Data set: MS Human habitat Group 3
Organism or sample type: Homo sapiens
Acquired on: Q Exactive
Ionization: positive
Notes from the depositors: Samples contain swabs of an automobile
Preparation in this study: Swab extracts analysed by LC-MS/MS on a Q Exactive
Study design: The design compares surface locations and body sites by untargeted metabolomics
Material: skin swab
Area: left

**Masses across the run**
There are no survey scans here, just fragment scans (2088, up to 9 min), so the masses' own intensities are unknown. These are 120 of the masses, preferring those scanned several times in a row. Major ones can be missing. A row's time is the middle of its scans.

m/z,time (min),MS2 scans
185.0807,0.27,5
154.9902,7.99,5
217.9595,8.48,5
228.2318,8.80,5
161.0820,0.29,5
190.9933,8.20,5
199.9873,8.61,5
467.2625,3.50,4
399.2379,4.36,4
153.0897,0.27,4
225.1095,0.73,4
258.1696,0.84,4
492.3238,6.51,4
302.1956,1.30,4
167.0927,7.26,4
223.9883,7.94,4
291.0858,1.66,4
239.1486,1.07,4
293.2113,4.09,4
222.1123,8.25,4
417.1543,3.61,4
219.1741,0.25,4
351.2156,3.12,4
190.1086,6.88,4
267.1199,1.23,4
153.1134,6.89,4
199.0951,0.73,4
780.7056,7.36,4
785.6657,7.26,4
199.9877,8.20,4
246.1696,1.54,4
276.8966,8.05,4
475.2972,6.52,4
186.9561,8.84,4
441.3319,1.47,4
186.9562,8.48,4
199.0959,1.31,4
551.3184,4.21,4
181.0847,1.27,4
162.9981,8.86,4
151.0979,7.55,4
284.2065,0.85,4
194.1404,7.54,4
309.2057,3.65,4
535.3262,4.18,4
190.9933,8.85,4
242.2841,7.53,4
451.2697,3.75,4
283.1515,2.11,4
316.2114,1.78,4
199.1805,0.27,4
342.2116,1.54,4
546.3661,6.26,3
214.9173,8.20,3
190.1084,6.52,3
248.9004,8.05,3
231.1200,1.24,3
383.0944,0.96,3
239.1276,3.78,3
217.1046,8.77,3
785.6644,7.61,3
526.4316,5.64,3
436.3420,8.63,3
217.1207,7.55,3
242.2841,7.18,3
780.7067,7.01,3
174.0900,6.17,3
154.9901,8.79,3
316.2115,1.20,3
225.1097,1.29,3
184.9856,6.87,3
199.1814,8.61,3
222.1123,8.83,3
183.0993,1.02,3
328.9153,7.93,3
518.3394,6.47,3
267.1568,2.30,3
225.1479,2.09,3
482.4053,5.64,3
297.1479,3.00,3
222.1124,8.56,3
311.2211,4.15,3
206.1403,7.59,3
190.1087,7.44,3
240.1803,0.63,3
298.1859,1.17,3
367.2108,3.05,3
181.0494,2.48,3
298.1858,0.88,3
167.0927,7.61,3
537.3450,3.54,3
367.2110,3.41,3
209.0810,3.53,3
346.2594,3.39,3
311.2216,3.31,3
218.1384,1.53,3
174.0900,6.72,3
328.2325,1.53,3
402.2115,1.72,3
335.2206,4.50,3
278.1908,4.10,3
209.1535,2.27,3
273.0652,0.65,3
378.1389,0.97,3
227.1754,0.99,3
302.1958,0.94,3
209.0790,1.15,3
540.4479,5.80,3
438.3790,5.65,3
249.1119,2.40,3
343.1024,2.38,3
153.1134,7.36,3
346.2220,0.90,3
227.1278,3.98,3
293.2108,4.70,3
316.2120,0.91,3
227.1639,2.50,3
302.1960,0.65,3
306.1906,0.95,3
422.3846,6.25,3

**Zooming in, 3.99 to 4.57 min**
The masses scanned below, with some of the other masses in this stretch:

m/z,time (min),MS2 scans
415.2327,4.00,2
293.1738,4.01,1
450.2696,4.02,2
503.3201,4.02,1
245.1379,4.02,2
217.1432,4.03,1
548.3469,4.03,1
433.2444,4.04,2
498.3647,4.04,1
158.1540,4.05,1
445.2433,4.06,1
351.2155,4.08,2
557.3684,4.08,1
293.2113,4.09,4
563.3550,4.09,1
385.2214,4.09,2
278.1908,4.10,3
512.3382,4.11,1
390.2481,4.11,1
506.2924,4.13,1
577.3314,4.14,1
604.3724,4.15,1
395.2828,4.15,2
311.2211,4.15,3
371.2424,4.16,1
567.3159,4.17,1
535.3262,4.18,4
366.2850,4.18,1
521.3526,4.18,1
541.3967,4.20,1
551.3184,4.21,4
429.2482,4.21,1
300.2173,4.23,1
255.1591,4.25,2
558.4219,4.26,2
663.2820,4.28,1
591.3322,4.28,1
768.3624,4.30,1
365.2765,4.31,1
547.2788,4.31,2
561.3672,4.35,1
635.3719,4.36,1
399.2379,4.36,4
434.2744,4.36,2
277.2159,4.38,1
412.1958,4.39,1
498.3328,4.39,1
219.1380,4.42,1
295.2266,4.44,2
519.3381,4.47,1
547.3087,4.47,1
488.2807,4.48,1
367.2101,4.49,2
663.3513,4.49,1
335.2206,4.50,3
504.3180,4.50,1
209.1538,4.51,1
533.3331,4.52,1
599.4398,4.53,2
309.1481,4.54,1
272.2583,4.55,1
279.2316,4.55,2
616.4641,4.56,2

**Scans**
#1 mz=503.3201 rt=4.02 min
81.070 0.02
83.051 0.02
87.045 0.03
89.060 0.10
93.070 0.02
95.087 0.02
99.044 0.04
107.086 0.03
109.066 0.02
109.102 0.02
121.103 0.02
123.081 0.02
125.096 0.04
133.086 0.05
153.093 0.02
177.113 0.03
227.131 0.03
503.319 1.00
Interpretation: Best ion formula, uncertain: C24H48NaO9+. This ion alone may not settle the call.

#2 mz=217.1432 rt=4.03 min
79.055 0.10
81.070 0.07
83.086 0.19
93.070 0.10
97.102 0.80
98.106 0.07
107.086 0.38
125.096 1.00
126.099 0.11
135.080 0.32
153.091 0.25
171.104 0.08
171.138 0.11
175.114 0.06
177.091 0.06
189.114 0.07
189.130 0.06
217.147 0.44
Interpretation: Tentatively azelaic acid monoethyl ester, CCOC(=O)CCCCCCCC(=O)O (C11H20O4, [M+H]+).
Ranked candidates for C11H20O4 [M+H]+:
azelaic acid monoethyl ester, CCOC(=O)CCCCCCCC(=O)O: 54%
Undecanedioic acid, O=C(O)CCCCCCCCCC(=O)O: 3%
something else: 43%
Fragment ions:
79.055 = C6H7+
81.070 = C6H9+
83.086 = C6H11+
93.070 = C7H9+
97.102 = C7H13+
107.086 = C8H11+
135.080 = C9H11O+
153.091 = C9H13O2+
171.138 = C10H19O2+ (loss of CH2O2)

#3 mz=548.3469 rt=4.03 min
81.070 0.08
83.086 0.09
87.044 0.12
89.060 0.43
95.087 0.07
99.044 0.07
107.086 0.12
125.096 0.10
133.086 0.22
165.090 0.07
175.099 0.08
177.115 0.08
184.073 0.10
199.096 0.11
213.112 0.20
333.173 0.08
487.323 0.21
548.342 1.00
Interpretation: By mass alone: 107.086 C8H11+, 99.044 C5H7O2+, 89.060 C4H9O2+, 87.044 C4H7O2+, 83.086 C6H11+, 81.070 C6H9+. Commonly read as 89.060 (polyethylene glycol unit), though other structures fit. No formula scored well. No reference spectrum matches.

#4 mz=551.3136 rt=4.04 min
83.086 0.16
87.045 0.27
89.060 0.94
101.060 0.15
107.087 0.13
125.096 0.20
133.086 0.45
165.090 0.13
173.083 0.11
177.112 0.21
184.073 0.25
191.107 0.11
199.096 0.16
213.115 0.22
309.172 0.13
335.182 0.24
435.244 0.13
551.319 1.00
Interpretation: By mass alone: 101.060 C5H9O2+, 89.060 C4H9O2+, 87.045 C4H7O2+, 83.086 C6H11+. Commonly read as 89.060 (polyethylene glycol unit), though other structures fit. No formula scored well. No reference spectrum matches.

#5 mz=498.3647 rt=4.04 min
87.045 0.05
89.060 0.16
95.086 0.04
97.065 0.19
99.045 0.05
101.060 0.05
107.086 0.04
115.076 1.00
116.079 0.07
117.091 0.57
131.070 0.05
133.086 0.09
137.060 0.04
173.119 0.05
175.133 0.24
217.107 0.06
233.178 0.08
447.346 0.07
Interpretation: Ion C24H52NO9+, likely [M+NH4]+ of C24H48O9; structure open.
Fragment ions:
87.045 = C4H7O2+
89.060 = C4H9O2+
97.065 = C6H9O+
99.045 = C5H7O2+
101.060 = C5H9O2+
107.086 = C8H11+
115.076 = C6H11O2+
117.091 = C6H13O2+
131.070 = C6H11O3+
137.060 = C8H9O2+
175.133 = C9H19O3+
217.107 = C10H17O5+

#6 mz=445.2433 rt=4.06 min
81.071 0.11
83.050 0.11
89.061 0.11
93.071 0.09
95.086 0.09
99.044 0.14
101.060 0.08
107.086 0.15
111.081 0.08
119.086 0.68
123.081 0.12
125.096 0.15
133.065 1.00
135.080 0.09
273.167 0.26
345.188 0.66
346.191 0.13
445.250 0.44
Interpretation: By mass alone: 135.080 C9H11O+, 123.081 C8H11O+, 119.086 C9H11+, 111.081 C7H11O+, 107.086 C8H11+, 101.060 C5H9O2+, 99.044 C5H7O2+, 95.086 C7H11+, 83.050 C5H7O+, 81.071 C6H9+. No formula scored well. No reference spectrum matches.

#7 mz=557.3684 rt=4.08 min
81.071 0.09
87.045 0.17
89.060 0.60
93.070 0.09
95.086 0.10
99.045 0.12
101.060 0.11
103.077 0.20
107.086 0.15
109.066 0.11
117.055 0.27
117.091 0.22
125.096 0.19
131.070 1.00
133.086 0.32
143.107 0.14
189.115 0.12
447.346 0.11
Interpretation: Tentative formulas, best first: C30H53O9+ 0.65. If right, neutral C30H52O9, [M+H]+. Under C30H53O9+: fragments: 447.346 C28H47O4+, 143.107 C8H15O2+, 131.070 C6H11O3+, 117.091 C6H13O2+, 117.055 C5H9O3+, 107.086 C8H11+, 101.060 C5H9O2+, 99.045 C5H7O2+, 95.086 C7H11+, 93.070 C7H9+, 89.060 C4H9O2+, 87.045 C4H7O2+. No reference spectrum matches.

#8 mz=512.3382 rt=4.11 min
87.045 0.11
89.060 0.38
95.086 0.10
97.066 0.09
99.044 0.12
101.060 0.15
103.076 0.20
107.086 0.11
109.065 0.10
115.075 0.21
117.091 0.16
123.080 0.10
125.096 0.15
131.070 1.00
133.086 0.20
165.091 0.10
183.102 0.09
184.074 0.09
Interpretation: By mass alone: 131.070 C6H11O3+, 123.080 C8H11O+, 117.091 C6H13O2+, 115.075 C6H11O2+, 109.065 C7H9O+, 107.086 C8H11+, 103.076 C5H11O2+, 101.060 C5H9O2+, 99.044 C5H7O2+, 95.086 C7H11+, 89.060 C4H9O2+, 87.045 C4H7O2+. Commonly read as 89.060 (polyethylene glycol unit), though other structures fit. No formula scored well. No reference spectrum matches.

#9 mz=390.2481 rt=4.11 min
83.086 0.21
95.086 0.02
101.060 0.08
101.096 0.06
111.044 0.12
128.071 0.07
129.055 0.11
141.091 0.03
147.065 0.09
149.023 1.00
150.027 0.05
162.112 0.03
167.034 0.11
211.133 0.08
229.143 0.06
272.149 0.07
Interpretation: By mass alone: 129.055 C6H9O3+, 128.071 C6H10NO2+, 111.044 C6H7O2+, 101.096 C6H13O+, 101.060 C5H9O2+, 83.086 C6H11+. No formula scored well. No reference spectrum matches.

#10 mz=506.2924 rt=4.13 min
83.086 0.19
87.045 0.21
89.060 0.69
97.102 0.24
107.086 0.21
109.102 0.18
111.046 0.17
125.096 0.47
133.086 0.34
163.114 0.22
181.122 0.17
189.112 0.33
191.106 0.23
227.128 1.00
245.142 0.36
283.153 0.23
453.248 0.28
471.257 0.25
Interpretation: Neutral losses: H2O + NH3 to 471.257. By mass alone: 109.102 C8H13+, 107.086 C8H11+, 97.102 C7H13+, 89.060 C4H9O2+, 87.045 C4H7O2+, 83.086 C6H11+. Commonly read as 89.060 (polyethylene glycol unit), though other structures fit. No formula scored well. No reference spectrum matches.

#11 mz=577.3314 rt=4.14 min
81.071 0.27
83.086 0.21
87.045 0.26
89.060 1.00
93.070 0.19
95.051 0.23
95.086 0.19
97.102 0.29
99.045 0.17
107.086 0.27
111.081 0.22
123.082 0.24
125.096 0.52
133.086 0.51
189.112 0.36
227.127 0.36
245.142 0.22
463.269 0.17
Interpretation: Best ion formula, uncertain: C30H50NaO9+. The call may need more than this one scan.
Fragment ions:
81.071 = C6H9+
83.086 = C6H11+
87.045 = C4H7O2+
89.060 = C4H9O2+
93.070 = C7H9+
95.086 = C7H11+
97.102 = C7H13+
99.045 = C5H7O2+
107.086 = C8H11+
111.081 = C7H11O+
189.112 = C9H17O4+
227.127 = C12H19O4+

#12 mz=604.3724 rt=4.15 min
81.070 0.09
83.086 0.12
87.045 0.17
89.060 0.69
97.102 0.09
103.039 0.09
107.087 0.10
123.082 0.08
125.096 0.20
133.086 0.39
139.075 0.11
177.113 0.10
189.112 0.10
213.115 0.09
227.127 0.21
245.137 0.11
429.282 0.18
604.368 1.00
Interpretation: By mass alone: 103.039 C4H7O3+, 97.102 C7H13+, 89.060 C4H9O2+, 87.045 C4H7O2+, 83.086 C6H11+, 81.070 C6H9+. Commonly read as 89.060 (polyethylene glycol unit), though other structures fit. No formula scored well. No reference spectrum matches.

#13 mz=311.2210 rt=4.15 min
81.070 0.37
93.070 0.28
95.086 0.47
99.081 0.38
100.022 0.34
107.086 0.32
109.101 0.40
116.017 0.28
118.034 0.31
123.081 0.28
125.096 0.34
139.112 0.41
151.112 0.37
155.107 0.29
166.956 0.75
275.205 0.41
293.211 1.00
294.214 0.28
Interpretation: Best ion formula, uncertain: C18H31O4+.
Fragment ions:
81.070 = C6H9+
93.070 = C7H9+
95.086 = C7H11+
99.081 = C6H11O+
107.086 = C8H11+
109.101 = C8H13+
123.081 = C8H11O+
139.112 = C9H15O+
151.112 = C10H15O+
155.107 = C9H15O2+
293.211 = C18H29O3+ (loss of H2O)

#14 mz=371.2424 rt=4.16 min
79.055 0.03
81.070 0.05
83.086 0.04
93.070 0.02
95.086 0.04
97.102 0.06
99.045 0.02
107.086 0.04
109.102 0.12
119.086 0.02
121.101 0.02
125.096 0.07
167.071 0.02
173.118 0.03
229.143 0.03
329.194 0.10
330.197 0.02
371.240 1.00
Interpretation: By mass alone: 173.118 C9H17O3+, 121.101 C9H13+, 119.086 C9H11+, 109.102 C8H13+, 107.086 C8H11+, 99.045 C5H7O2+, 97.102 C7H13+, 95.086 C7H11+, 93.070 C7H9+, 83.086 C6H11+, 81.070 C6H9+, 79.055 C6H7+. No formula scored well. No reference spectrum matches.

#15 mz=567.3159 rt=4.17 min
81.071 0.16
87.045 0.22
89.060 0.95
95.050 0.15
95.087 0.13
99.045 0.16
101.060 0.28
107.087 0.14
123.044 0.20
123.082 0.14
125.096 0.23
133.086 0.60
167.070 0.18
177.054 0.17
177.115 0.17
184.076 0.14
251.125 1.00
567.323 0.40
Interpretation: Best ion formula, uncertain: C28H48NaO10+. The call may need more than this one scan.
Fragment ions:
81.071 = C6H9+
87.045 = C4H7O2+
89.060 = C4H9O2+
95.050 = C6H7O+
99.045 = C5H7O2+
101.060 = C5H9O2+
123.044 = C7H7O2+
167.070 = C9H11O3+
177.054 = C10H9O3+
251.125 = C12H20NaO4+

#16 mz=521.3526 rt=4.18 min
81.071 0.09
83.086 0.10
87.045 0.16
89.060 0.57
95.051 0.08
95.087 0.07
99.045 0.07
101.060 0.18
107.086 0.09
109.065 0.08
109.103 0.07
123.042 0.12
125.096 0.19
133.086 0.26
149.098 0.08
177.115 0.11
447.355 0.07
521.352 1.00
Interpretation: Neutral losses: C2H2O3 to 447.355. By mass alone: 109.065 C7H9O+, 107.086 C8H11+, 101.060 C5H9O2+, 89.060 C4H9O2+, 87.045 C4H7O2+, 83.086 C6H11+, 81.071 C6H9+. Commonly read as 89.060 (polyethylene glycol unit), though other structures fit. No formula scored well. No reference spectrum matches.

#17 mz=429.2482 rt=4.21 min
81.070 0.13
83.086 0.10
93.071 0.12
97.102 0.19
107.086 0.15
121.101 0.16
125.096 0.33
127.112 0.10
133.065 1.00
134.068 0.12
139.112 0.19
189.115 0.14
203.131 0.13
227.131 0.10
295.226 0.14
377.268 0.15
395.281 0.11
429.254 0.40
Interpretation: The ion is C22H37O8+. This scan alone may not settle the call.
Fragment ions:
81.070 = C6H9+
83.086 = C6H11+
97.102 = C7H13+
107.086 = C8H11+
121.101 = C9H13+
127.112 = C8H15O+
133.065 = C9H9O+
139.112 = C9H15O+
295.226 = C18H31O3+

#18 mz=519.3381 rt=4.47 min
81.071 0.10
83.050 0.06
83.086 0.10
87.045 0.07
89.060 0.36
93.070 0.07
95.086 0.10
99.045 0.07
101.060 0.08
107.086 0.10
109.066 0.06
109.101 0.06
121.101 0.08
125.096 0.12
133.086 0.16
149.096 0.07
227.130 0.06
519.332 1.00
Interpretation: By mass alone: 149.096 C10H13O+, 121.101 C9H13+, 109.101 C8H13+, 107.086 C8H11+, 101.060 C5H9O2+, 99.045 C5H7O2+, 95.086 C7H11+, 93.070 C7H9+, 89.060 C4H9O2+, 87.045 C4H7O2+, 83.086 C6H11+, 81.071 C6H9+. Commonly read as 89.060 (polyethylene glycol unit), though other structures fit. No formula scored well. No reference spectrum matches.

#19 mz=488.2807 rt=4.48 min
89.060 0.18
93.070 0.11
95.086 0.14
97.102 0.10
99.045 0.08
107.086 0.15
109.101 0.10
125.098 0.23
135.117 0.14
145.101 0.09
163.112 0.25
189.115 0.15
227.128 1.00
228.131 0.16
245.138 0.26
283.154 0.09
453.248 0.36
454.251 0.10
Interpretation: By mass alone: 163.112 C11H15O+, 145.101 C11H13+, 135.117 C10H15+, 109.101 C8H13+, 107.086 C8H11+, 99.045 C5H7O2+, 97.102 C7H13+, 95.086 C7H11+, 93.070 C7H9+, 89.060 C4H9O2+. Commonly read as 89.060 (polyethylene glycol unit), though other structures fit. No formula scored well. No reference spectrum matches.

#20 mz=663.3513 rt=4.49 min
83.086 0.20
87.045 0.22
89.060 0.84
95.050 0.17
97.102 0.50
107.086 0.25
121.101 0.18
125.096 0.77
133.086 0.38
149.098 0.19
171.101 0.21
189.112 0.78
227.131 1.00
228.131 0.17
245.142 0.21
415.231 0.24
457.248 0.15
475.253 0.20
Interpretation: By mass alone: 121.101 C9H13+, 107.086 C8H11+, 97.102 C7H13+, 95.050 C6H7O+, 89.060 C4H9O2+, 87.045 C4H7O2+, 83.086 C6H11+. Commonly read as 89.060 (polyethylene glycol unit), though other structures fit. No formula scored well. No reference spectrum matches.

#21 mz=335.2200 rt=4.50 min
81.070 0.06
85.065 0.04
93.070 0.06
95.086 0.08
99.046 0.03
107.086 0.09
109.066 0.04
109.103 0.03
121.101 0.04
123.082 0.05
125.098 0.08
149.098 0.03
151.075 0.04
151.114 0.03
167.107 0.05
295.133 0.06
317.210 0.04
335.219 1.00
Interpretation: Neutral losses: H2O to 317.210. By mass alone: 121.101 C9H13+, 109.066 C7H9O+, 107.086 C8H11+, 95.086 C7H11+, 93.070 C7H9+, 85.065 C5H9O+, 81.070 C6H9+. No formula scored well. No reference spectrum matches.

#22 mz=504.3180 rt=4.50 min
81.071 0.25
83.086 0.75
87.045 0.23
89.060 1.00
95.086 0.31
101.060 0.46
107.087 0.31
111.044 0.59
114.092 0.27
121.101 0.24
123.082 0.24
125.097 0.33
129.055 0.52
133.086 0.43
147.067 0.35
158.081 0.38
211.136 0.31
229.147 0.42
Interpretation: By mass alone: 129.055 C6H9O3+, 121.101 C9H13+, 114.092 C6H12NO+, 111.044 C6H7O2+, 101.060 C5H9O2+, 95.086 C7H11+, 89.060 C4H9O2+, 87.045 C4H7O2+, 83.086 C6H11+. Commonly read as 89.060 (polyethylene glycol unit), though other structures fit. No formula scored well. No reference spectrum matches.

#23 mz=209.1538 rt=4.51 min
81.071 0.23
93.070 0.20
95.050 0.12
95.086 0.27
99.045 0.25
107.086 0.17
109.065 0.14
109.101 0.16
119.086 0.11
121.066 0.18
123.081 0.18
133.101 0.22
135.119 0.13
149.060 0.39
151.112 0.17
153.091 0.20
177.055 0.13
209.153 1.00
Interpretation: Ion C13H21O2+, likely [M+H]+ of C13H20O2; structure open.
Ranked candidates for C13H20O2 [M+H]+:
CC(=O)C=CC12OC1(C)CCCC2(C)C: 5%
hydroxy-beta-ionone, CC(=O)C=CC1=C(C)CC(O)CC1(C)C: 5%
something else: 90%
Fragment ions:
81.071 = C6H9+
93.070 = C7H9+
95.050 = C6H7O+
95.086 = C7H11+
99.045 = C5H7O2+
107.086 = C8H11+
109.065 = C7H9O+
109.101 = C8H13+
119.086 = C9H11+ (loss of C4H10O2)
123.081 = C8H11O+ (loss of C5H10O)
151.112 = C10H15O+ (loss of C3H6O)
153.091 = C9H13O2+ (loss of C4H8)
209.153 = precursor

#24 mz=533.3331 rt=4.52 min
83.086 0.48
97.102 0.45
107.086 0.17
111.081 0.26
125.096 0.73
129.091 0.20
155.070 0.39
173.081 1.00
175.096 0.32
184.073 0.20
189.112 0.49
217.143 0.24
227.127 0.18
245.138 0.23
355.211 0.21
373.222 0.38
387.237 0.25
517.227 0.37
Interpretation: Best ion formula, uncertain: C27H49O10+.
Fragment ions:
83.086 = C6H11+
97.102 = C7H13+
107.086 = C8H11+
111.081 = C7H11O+
129.091 = C7H13O2+
155.070 = C8H11O3+
173.081 = C8H13O4+
175.096 = C8H15O4+
189.112 = C9H17O4+
217.143 = C11H21O4+
227.127 = C12H19O4+
245.138 = C12H21O5+
355.211 = C19H31O6+
373.222 = C19H33O7+
387.237 = C20H35O7+

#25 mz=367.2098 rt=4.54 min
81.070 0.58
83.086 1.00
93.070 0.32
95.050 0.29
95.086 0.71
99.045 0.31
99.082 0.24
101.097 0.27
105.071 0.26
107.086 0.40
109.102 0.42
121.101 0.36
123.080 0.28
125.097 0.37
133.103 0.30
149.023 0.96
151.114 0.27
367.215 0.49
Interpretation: Best ion formula, uncertain: C20H31O6+. This scan alone may not settle the call.

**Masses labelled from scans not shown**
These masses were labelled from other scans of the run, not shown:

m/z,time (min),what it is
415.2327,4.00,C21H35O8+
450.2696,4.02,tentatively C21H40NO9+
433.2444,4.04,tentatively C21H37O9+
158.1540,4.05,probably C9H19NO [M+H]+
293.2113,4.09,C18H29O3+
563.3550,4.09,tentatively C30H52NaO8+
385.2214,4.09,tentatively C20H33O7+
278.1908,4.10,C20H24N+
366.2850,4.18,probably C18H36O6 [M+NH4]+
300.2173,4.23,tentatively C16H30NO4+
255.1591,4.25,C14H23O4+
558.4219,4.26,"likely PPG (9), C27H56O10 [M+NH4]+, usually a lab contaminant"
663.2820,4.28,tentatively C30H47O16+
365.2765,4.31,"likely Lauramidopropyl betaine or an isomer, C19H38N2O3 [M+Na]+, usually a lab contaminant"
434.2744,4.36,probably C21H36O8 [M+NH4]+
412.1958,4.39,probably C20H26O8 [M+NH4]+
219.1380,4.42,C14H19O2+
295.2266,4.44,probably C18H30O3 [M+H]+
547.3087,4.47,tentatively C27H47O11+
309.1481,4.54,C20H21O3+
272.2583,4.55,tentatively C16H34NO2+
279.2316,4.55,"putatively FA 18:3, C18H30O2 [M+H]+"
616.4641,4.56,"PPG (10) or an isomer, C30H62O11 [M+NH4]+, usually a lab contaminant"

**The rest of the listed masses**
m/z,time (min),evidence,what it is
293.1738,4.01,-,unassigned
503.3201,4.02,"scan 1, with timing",probably [M+Na]+ of the molecule that gives 498.3647 (C24H48O9)
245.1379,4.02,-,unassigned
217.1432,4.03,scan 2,"tentatively azelaic acid monoethyl ester, C11H20O4 [M+H]+"
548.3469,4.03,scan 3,unassigned
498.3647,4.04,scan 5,probably C24H48O9 [M+NH4]+
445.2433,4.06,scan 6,unassigned
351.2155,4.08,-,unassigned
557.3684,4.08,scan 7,unassigned
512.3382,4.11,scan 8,unassigned
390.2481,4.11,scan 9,unassigned
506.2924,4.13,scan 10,unassigned
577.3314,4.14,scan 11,tentatively C30H50NaO9+
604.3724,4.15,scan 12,unassigned
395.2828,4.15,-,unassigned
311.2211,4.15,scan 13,tentatively C18H31O4+
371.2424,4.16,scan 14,unassigned
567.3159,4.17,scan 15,tentatively C28H48NaO10+
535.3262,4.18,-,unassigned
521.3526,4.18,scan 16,unassigned
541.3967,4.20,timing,"probably [M+H]+ of the molecule that gives 558.4219 (likely PPG (9)), usually a lab contaminant"
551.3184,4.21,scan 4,unassigned
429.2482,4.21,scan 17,probably C22H37O8+
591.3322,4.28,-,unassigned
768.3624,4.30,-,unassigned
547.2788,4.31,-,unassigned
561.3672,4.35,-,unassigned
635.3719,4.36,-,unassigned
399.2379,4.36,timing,probably [M+H-H2O]+ of the molecule that gives 434.2744 (C21H36O8)
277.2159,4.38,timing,probably [M+H-H2O]+ of the molecule that gives 295.2266 (C18H30O3)
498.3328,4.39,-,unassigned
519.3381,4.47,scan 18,unassigned
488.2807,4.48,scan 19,unassigned
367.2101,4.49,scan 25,tentatively C20H31O6+
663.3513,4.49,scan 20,unassigned
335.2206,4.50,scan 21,unassigned
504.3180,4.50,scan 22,unassigned
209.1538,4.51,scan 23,probably C13H20O2 [M+H]+
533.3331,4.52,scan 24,tentatively C27H49O10+
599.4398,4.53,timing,"probably [M+H]+ of the molecule that gives 616.4641 (PPG (10) or an isomer), usually a lab contaminant"

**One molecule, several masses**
- At 4.04 min, 2 masses probably come from one molecule, C24H48O9: 498.3647 [M+NH4]+ and 503.3201 [M+Na]+.
- At 4.26 min, 2 masses probably come from one molecule, likely PPG (9) (C27H56O10), usually a lab contaminant: 558.4219 [M+NH4]+ and 541.3967 [M+H]+.
- At 4.36 min, 2 masses probably come from one molecule, C21H36O8: 434.2744 [M+NH4]+ and 399.2379 [M+H-H2O]+.
- At 4.44 min, 2 masses probably come from one molecule, C18H30O3: 295.2266 [M+H]+ and 277.2159 [M+H-H2O]+.
- At 4.56 min, 2 masses probably come from one molecule, PPG (10) or an isomer (C30H62O11), usually a lab contaminant: 616.4641 [M+NH4]+ and 599.4398 [M+H]+.